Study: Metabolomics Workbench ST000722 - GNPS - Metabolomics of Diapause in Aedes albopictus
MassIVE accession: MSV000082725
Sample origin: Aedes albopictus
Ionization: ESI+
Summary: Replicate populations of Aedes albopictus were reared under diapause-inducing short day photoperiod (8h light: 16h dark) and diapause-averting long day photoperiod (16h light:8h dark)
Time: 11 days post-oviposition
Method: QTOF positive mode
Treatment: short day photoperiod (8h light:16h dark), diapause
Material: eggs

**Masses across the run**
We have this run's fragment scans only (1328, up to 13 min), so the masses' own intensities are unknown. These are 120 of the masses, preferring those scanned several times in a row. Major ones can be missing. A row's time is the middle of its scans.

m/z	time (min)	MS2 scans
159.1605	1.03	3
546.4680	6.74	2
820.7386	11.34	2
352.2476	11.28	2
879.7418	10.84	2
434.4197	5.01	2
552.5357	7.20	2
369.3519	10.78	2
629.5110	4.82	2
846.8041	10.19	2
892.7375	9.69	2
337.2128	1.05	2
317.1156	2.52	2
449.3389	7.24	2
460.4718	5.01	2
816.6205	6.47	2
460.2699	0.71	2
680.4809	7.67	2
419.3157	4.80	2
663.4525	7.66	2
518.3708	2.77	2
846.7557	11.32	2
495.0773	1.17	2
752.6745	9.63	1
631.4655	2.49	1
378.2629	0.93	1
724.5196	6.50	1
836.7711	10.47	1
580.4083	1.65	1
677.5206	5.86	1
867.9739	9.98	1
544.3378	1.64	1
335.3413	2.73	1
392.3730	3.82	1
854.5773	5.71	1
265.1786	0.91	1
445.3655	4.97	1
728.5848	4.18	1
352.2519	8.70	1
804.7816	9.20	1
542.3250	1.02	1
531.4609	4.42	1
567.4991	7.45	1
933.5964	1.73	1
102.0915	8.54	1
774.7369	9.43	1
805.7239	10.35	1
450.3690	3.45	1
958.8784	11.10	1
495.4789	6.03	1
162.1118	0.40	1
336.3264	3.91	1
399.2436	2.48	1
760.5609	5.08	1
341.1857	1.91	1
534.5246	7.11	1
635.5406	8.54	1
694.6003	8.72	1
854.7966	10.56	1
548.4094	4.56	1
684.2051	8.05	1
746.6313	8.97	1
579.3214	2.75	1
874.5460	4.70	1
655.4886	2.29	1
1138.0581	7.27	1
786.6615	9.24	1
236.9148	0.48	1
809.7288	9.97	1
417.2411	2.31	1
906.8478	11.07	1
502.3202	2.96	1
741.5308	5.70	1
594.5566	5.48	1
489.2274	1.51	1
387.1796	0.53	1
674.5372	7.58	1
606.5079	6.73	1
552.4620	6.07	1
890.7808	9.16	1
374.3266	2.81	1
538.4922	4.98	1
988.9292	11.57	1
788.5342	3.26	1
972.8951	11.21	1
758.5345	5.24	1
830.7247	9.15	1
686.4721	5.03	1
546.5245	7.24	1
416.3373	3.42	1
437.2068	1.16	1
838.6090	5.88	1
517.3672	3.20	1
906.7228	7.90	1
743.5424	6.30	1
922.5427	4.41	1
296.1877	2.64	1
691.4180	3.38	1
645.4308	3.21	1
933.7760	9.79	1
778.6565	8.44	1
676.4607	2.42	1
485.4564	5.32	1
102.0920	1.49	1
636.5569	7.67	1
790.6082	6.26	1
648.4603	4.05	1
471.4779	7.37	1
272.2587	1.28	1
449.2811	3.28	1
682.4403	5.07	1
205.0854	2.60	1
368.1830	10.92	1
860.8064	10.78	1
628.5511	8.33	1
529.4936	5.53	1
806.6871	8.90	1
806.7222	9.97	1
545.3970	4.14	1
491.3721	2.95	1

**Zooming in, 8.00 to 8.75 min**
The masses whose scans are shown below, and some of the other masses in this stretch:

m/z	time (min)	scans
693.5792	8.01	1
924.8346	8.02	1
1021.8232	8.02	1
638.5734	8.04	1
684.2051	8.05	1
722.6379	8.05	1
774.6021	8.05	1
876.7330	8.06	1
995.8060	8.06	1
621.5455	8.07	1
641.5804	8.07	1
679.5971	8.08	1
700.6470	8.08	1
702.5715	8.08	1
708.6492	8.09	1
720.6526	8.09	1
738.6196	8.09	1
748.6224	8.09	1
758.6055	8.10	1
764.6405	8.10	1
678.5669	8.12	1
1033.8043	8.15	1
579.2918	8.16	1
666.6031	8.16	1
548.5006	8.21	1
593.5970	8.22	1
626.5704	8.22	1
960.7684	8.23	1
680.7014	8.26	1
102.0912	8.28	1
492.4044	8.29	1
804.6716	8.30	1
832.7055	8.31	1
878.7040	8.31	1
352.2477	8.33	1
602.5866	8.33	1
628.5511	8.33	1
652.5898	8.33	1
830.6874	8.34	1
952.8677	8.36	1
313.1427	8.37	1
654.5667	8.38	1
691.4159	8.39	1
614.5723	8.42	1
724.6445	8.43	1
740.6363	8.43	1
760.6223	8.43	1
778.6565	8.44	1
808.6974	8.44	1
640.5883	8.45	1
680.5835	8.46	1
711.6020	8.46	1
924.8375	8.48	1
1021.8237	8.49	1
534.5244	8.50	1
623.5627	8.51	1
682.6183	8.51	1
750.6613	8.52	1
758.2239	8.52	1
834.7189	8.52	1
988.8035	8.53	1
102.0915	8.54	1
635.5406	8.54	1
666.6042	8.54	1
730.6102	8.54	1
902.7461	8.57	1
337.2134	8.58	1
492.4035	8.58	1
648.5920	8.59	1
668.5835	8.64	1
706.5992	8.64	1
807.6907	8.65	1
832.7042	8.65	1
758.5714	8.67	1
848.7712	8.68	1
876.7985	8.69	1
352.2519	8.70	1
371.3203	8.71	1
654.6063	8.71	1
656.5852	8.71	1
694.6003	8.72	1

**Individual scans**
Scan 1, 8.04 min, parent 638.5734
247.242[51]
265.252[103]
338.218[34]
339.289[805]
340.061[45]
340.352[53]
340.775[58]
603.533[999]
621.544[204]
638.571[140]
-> Level 3: DG 18:1_18:1 | C39H72O5 | [M+NH4]+. Double-bond positions are not determined.
Fragment ions: 247.242 C18H31+; 265.252 C18H33O+; 339.289 C21H39O3+; 603.533 C39H71O4+ loss of H2O + NH3; 621.544 C39H73O5+ loss of NH3; 638.571 precursor

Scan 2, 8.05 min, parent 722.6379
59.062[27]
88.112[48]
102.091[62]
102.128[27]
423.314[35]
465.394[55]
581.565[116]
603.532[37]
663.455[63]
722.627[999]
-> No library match. No confident formula. Small ions: 102.128 C6H16N+, 102.091 C5H12NO+, 88.112 C5H14N+.

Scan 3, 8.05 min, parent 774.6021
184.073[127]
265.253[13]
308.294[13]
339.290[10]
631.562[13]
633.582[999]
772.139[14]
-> Composition C43H85NO8P+; not identified further. (p = 0.95).
Fragment ions: 184.073 C5H15NO4P+; 633.582 C41H77O4+ loss of C2H8NO4P

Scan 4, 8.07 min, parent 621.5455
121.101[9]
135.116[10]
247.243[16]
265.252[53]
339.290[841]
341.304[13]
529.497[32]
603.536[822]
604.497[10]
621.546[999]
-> Comes out with scan 1, and together they fit one molecule, C39H72O5, as [M+NH4]+ there and [M+H]+ here. That would make the ion C39H73O5+.
Fragment ions: 265.252 C18H33O+; 339.290 C21H39O3+; 603.536 C39H71O4+ loss of H2O; 621.546 precursor

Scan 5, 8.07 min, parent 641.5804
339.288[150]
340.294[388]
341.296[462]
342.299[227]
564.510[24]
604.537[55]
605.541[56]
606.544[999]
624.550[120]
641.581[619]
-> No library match. No confident formula. Neutral losses: NH3 to 624.550, H2O + NH3 to 606.544.

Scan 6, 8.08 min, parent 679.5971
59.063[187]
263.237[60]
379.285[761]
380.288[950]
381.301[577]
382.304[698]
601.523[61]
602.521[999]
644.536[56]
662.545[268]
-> Tentative composition C41H79N2O5+. Another ion of the same compound would help confirm this.

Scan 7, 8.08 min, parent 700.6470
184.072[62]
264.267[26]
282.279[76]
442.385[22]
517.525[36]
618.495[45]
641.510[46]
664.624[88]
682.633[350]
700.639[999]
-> C42H86NO6+; most likely C42H85NO6 as [M+H]+. No structure assigned. (p = 0.78). Class: Sphingolipids.
Fragment ions: 264.267 C18H34N+; 282.279 C18H36NO+; 664.624 C42H82NO4+ loss of 2 H2O; 682.633 C42H84NO5+ loss of H2O; 700.639 precursor

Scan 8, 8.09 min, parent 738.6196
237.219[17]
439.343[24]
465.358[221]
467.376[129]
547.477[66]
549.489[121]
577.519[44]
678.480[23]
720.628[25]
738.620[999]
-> Tentative composition C44H84NO7+. A better scan would help confirm this. (p = 0.78).
Fragment ions: 439.343 C26H47O5+; 465.358 C28H49O5+; 549.489 C35H65O4+ loss of C9H19NO3; 577.519 C37H69O4+ loss of C7H15NO3; 738.620 precursor

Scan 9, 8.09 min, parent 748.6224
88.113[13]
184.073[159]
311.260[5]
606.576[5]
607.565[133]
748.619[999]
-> Lipid: PC O-34:0 (C42H86NO7P, [M+H]+).
Fragment ions: 88.113 C5H14N+; 184.073 C5H15NO4P+; 607.565 C39H75O4+; 748.619 precursor

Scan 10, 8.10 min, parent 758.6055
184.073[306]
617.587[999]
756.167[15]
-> Composition C43H85NO7P+; not identified further. (p = 0.98).
Fragment ions: 184.073 C5H15NO4P+; 617.587 C41H77O3+ loss of C2H8NO4P

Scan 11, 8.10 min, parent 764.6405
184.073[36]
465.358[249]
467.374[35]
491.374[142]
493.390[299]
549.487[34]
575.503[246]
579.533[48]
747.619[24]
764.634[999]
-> C46H86NO7+; most likely C46H82O7 as [M+NH4]+. No structure assigned. (p = 0.92). Class: Glycerolipids.
Fragment ions: 465.358 C28H49O5+; 467.374 C28H51O5+; 491.374 C30H51O5+; 493.390 C30H53O5+; 549.487 C35H65O4+; 575.503 C37H67O4+ loss of C9H19NO3; 579.533 C37H71O4+ loss of C9H15NO3; 764.634 precursor

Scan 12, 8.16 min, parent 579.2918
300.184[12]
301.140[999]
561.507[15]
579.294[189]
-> Tentative composition C32H44NaO8+. (p = 0.64).
Fragment ions: 301.140 C16H22NaO4+; 579.294 precursor

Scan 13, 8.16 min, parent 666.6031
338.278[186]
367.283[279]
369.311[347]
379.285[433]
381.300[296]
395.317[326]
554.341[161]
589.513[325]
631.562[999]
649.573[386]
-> C41H80NO5+; most likely C41H76O5 as [M+NH4]+. No structure assigned.

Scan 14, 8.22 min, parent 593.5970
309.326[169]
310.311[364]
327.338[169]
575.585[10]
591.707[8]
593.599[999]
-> [M+H]+ of C38H76N2O2; probably CCCCCCCCCCCCCCCCCC(=O)NCCNC(=O)CCCCCCCCCCCCCCCCC or a near isomer. (p = 0.75). Class: Fatty Acyls.
Fragment ions: 309.326 C20H41N2+; 310.311 C20H40NO+; 327.338 C20H43N2O+; 593.599 precursor

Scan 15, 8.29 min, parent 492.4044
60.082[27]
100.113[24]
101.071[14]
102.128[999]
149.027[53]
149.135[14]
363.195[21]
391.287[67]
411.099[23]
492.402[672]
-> Tentative composition C30H54NO4+. (p = 0.81)

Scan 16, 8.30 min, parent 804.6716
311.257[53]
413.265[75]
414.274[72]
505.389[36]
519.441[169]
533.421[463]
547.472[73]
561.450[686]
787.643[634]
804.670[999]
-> Tentative composition C49H90NO7+.
Fragment ions: 311.257 C19H35O3+; 414.274 C26H38O4+•; 505.389 C31H53O5+; 519.441 C33H59O4+; 533.421 C33H57O5+; 547.472 C35H63O4+; 561.450 C35H61O5+; 787.643 C49H87O7+ loss of NH3; 804.670 precursor

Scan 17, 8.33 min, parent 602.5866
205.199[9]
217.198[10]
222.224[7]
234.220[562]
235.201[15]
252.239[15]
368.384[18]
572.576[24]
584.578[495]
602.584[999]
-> Tentative composition C40H76NO2+. (p = 0.73).
Fragment ions: 234.220 C16H28N+; 572.576 C39H74NO+ loss of CH2O; 584.578 C40H74NO+ loss of H2O; 602.584 precursor

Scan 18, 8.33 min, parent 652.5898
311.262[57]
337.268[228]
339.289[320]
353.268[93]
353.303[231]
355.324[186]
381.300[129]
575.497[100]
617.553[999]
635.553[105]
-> The fragments point to diacylglycerol: DG 18:1_19:1, C40H74O5, [M+NH4]+. Chain lengths come from the fragments; sn-positions and double-bond positions are open.
Fragment ions: 339.289 C21H39O3+; 353.268 C21H37O4+; 353.303 C22H41O3+; 355.324 C25H41N+•; 381.300 C23H41O4+; 617.553 C40H73O4+ loss of H2O + NH3

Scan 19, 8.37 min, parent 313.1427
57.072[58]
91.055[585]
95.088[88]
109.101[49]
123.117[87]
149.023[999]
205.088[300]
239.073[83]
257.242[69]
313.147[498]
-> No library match. No confident formula. Small ions: 123.117 C9H15+, 91.055 C7H7+. Possible markers: 91.055 (benzyl or tropylium).

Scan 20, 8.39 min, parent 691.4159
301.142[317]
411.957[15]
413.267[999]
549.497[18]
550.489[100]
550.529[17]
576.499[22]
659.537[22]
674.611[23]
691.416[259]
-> C40H60NaO8+; most likely C40H60O8 as [M+Na]+. No structure assigned. (p = 0.73)

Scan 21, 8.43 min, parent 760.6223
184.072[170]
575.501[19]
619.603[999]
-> Composition C43H87NO7P+; not identified further. (p = 0.96). Class: Glycerophospholipids.
Fragment ions: 184.072 C5H15NO4P+; 619.603 C41H79O3+ loss of C2H8NO4P

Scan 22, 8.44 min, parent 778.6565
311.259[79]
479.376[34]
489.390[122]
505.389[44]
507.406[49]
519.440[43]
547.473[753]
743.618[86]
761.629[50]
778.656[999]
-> Tentative composition C47H88NO7+.
Fragment ions: 311.259 C19H35O3+; 489.390 C31H53O4+; 505.389 C31H53O5+; 507.406 C31H55O5+; 519.440 C33H59O4+; 547.473 C35H63O4+; 743.618 C47H83O6+ loss of H2O + NH3; 761.629 C47H85O7+ loss of NH3; 778.656 precursor

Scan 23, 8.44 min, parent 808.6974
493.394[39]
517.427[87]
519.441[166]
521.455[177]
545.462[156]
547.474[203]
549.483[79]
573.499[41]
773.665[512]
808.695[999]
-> Composition C49H94NO7+; not identified further. (p = 0.92).
Fragment ions: 519.441 C33H59O4+; 521.455 C33H61O4+; 547.474 C35H63O4+; 549.483 C35H65O4+; 773.665 C49H89O6+ loss of H2O + NH3; 808.695 precursor

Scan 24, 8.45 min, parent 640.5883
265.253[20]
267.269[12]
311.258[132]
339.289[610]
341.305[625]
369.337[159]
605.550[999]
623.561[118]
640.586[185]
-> diacylglycerol; DG 18:0_18:1; C39H74O5; [M+NH4]+.
Fragment ions: 311.258 C19H35O3+; 339.289 C21H39O3+; 341.305 C21H41O3+; 369.337 C23H45O3+; 605.550 C39H73O4+ loss of H2O + NH3; 623.561 C39H75O5+ loss of NH3; 640.586 precursor

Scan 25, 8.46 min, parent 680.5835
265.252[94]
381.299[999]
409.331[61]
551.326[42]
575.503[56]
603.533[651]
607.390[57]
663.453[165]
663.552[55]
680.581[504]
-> Tentative composition C41H78NO6+.
Fragment ions: 265.252 C18H33O+; 381.299 C23H41O4+; 409.331 C25H45O4+; 575.503 C37H67O4+ loss of C4H11NO2; 603.533 C39H71O4+ loss of C2H7NO2; 663.552 C41H75O6+ loss of NH3; 680.581 precursor

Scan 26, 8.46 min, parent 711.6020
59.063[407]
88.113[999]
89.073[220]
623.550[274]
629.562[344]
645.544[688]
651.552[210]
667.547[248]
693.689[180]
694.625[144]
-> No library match. No confident formula. Small ions: 88.113 C5H14N+.

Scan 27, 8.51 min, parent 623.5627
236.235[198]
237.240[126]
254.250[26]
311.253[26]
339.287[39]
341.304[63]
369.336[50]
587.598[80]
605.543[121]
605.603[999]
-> Comes out with scan 24, and together they fit one molecule, C39H74O5, as [M+NH4]+ there and [M+H]+ here. So this ion is probably C39H75O5+.

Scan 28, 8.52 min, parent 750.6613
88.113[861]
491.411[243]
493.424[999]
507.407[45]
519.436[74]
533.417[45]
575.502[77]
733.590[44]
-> Composition C46H88NO6+; not identified further. (p = 0.97).
Fragment ions: 491.411 C31H55O4+; 493.424 C31H57O4+; 575.502 C37H67O4+ loss of C9H21NO2

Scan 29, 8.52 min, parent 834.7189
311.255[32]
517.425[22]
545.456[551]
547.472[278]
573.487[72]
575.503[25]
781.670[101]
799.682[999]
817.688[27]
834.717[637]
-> Tentative composition C51H96NO7+.
Fragment ions: 545.456 C35H61O4+; 547.472 C35H63O4+; 573.487 C37H65O4+; 781.670 C51H89O5+ loss of 2 H2O + NH3; 799.682 C51H91O6+ loss of H2O + NH3; 834.717 precursor

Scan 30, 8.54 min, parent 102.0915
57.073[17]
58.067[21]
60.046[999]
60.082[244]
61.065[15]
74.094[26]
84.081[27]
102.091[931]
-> Tentative composition C5H12NO+.

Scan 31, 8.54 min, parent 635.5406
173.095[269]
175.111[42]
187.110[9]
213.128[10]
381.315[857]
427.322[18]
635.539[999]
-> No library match. Ranked ion formulas (unconfirmed): C43H71O3+, score 0.76. If right, neutral C43H70O3, [M+H]+. Under C43H71O3+: assigned product ions: 381.315 C27H41O+, 175.111 C12H15O+, 173.095 C12H13O+.

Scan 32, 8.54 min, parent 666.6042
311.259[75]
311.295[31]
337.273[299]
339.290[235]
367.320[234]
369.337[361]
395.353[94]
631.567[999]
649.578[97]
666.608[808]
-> Lipid: DG 38:2 (C41H76O5, [M+NH4]+).
Fragment ions: 311.259 C19H35O3+; 337.273 C21H37O3+; 339.290 C21H39O3+; 367.320 C23H43O3+; 369.337 C23H45O3+; 395.353 C25H47O3+; 631.567 C41H75O4+ loss of H2O + NH3; 649.578 C41H77O5+ loss of NH3; 666.608 precursor

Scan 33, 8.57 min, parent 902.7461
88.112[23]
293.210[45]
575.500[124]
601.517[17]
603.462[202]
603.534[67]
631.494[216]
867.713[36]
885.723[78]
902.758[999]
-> Composition C55H100NO8+; not identified further. (p = 1.00).
Fragment ions: 293.210 C18H29O3+; 575.500 C37H67O4+; 601.517 C39H69O4+; 603.462 C37H63O6+; 603.534 C39H71O4+; 631.494 C39H67O6+

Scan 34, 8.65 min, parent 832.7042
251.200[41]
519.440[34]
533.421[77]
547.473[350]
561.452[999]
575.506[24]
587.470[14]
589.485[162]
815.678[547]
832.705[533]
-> Tentative composition C51H94NO7+. (p = 0.54).
Fragment ions: 251.200 C16H27O2+; 533.421 C33H57O5+; 547.473 C35H63O4+; 561.452 C35H61O5+; 589.485 C37H65O5+; 815.678 C51H91O7+ loss of NH3; 832.705 precursor

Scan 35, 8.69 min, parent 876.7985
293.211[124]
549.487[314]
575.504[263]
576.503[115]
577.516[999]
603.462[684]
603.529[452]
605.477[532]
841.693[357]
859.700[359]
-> [M+NH4]+ of TG 52:2, C55H102O6 (rule-based lipid annotation).
Fragment ions: 293.211 C18H29O3+; 549.487 C35H65O4+; 575.504 C37H67O4+; 577.516 C37H69O4+

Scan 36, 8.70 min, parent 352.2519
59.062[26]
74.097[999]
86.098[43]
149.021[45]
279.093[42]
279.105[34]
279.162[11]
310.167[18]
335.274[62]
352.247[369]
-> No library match. Ranked ion formulas (unconfirmed): C17H38NO4S+, score 0.19. Small ions: 74.097 C4H12N+.

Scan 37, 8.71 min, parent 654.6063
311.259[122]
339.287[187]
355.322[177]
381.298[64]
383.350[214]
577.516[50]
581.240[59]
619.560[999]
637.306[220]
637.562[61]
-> Composition C40H80NO5+; not identified further. A better scan would help confirm this.

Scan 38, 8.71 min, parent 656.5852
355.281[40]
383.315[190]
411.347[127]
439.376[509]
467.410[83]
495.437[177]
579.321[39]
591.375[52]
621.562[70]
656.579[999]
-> Lipid: TG 36:0 (C39H74O6, [M+NH4]+).
Fragment ions: 355.281 C21H39O4+; 383.315 C23H43O4+; 411.347 C25H47O4+; 439.376 C27H51O4+; 467.410 C29H55O4+ loss of C10H23NO2; 495.437 C31H59O4+ loss of C8H19NO2; 656.579 precursor

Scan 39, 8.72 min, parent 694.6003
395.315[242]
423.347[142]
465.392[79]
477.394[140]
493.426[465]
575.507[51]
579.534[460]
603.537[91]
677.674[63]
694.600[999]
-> Lipid: TG 39:2 (C42H76O6, [M+NH4]+).
Fragment ions: 395.315 C24H43O4+; 423.347 C26H47O4+; 465.392 C29H53O4+; 477.394 C30H53O4+; 493.426 C31H57O4+; 575.507 C40H65NO+•; 579.534 C37H71O4+ loss of C5H9NO2; 694.600 precursor

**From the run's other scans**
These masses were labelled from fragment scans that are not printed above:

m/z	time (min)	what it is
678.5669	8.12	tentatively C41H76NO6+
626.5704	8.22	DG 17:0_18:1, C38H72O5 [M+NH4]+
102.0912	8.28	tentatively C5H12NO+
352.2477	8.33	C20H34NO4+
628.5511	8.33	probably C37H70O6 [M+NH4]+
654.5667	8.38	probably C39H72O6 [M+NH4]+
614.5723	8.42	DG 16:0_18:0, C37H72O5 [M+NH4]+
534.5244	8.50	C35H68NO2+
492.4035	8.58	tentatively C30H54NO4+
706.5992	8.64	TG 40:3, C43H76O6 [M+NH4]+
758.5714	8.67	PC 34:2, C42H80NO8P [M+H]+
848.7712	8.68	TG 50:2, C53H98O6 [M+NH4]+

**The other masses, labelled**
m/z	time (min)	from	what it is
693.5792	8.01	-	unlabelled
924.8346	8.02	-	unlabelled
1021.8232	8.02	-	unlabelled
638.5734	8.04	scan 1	DG 18:1_18:1, C39H72O5 [M+NH4]+
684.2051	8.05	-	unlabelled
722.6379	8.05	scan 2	unlabelled
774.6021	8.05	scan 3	C43H85NO8P+
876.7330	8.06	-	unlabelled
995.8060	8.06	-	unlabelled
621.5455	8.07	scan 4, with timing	probably [M+H]+ of the molecule that gives 638.5734 (DG 18:1_18:1)
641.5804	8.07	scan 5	unlabelled
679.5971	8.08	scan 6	tentatively C41H79N2O5+
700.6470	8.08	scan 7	probably C42H85NO6 [M+H]+
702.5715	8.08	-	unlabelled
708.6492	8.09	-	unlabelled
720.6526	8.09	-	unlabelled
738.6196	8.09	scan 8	tentatively C44H84NO7+
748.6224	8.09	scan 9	PC O-34:0, C42H86NO7P [M+H]+
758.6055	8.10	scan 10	C43H85NO7P+
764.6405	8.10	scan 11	probably C46H82O7 [M+NH4]+
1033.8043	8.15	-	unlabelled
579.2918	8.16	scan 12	tentatively C32H44NaO8+
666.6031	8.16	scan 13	probably C41H76O5 [M+NH4]+
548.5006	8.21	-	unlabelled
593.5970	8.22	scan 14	likely CCCCCCCCCCCCCCCCCC(=O)NCCNC(=O)CCCCCCCCCCCCCCCCC or an isomer, C38H76N2O2 [M+H]+, usually a lab contaminant
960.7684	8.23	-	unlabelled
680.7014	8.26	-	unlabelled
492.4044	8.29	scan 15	tentatively C30H54NO4+
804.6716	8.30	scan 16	tentatively C49H90NO7+
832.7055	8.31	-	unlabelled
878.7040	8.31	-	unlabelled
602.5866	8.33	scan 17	tentatively C40H76NO2+
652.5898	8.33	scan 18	DG 18:1_19:1, C40H74O5 [M+NH4]+
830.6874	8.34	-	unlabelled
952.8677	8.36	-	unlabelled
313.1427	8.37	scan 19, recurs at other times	unlabelled (perhaps background, or a peak's tail)
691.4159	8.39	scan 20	probably C40H60O8 [M+Na]+
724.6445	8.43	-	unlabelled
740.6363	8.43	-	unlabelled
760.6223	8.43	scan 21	C43H87NO7P+
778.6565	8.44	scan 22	tentatively C47H88NO7+
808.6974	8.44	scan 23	C49H94NO7+
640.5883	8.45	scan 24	DG 18:0_18:1, C39H74O5 [M+NH4]+
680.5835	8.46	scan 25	tentatively C41H78NO6+
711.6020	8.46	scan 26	unlabelled
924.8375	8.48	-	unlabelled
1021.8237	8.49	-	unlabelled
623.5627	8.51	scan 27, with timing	probably [M+H]+ of the molecule that gives 640.5883 (DG 18:0_18:1)
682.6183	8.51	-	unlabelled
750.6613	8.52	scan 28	C46H88NO6+
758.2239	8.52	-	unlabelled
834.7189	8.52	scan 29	tentatively C51H96NO7+
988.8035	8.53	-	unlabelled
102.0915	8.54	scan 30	tentatively C5H12NO+
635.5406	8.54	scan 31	unlabelled
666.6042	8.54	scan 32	DG 38:2, C41H76O5 [M+NH4]+
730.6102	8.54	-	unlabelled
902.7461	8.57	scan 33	C55H100NO8+
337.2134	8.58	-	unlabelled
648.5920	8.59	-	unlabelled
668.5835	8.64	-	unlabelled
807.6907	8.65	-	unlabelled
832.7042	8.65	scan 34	tentatively C51H94NO7+
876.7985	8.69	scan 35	TG 52:2, C55H102O6 [M+NH4]+
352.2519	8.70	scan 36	unlabelled
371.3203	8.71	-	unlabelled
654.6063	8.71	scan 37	probably C40H80NO5+
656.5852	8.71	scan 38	TG 36:0, C39H74O6 [M+NH4]+
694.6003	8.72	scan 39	TG 39:2, C42H76O6 [M+NH4]+

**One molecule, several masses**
- At 8.04 min, 2 masses probably come from one molecule, DG 18:1_18:1 (C39H72O5): 638.5734 [M+NH4]+ and 621.5455 [M+H]+.
- At 8.45 min, 2 masses probably come from one molecule, DG 18:0_18:1 (C39H74O5): 640.5883 [M+NH4]+ and 623.5627 [M+H]+.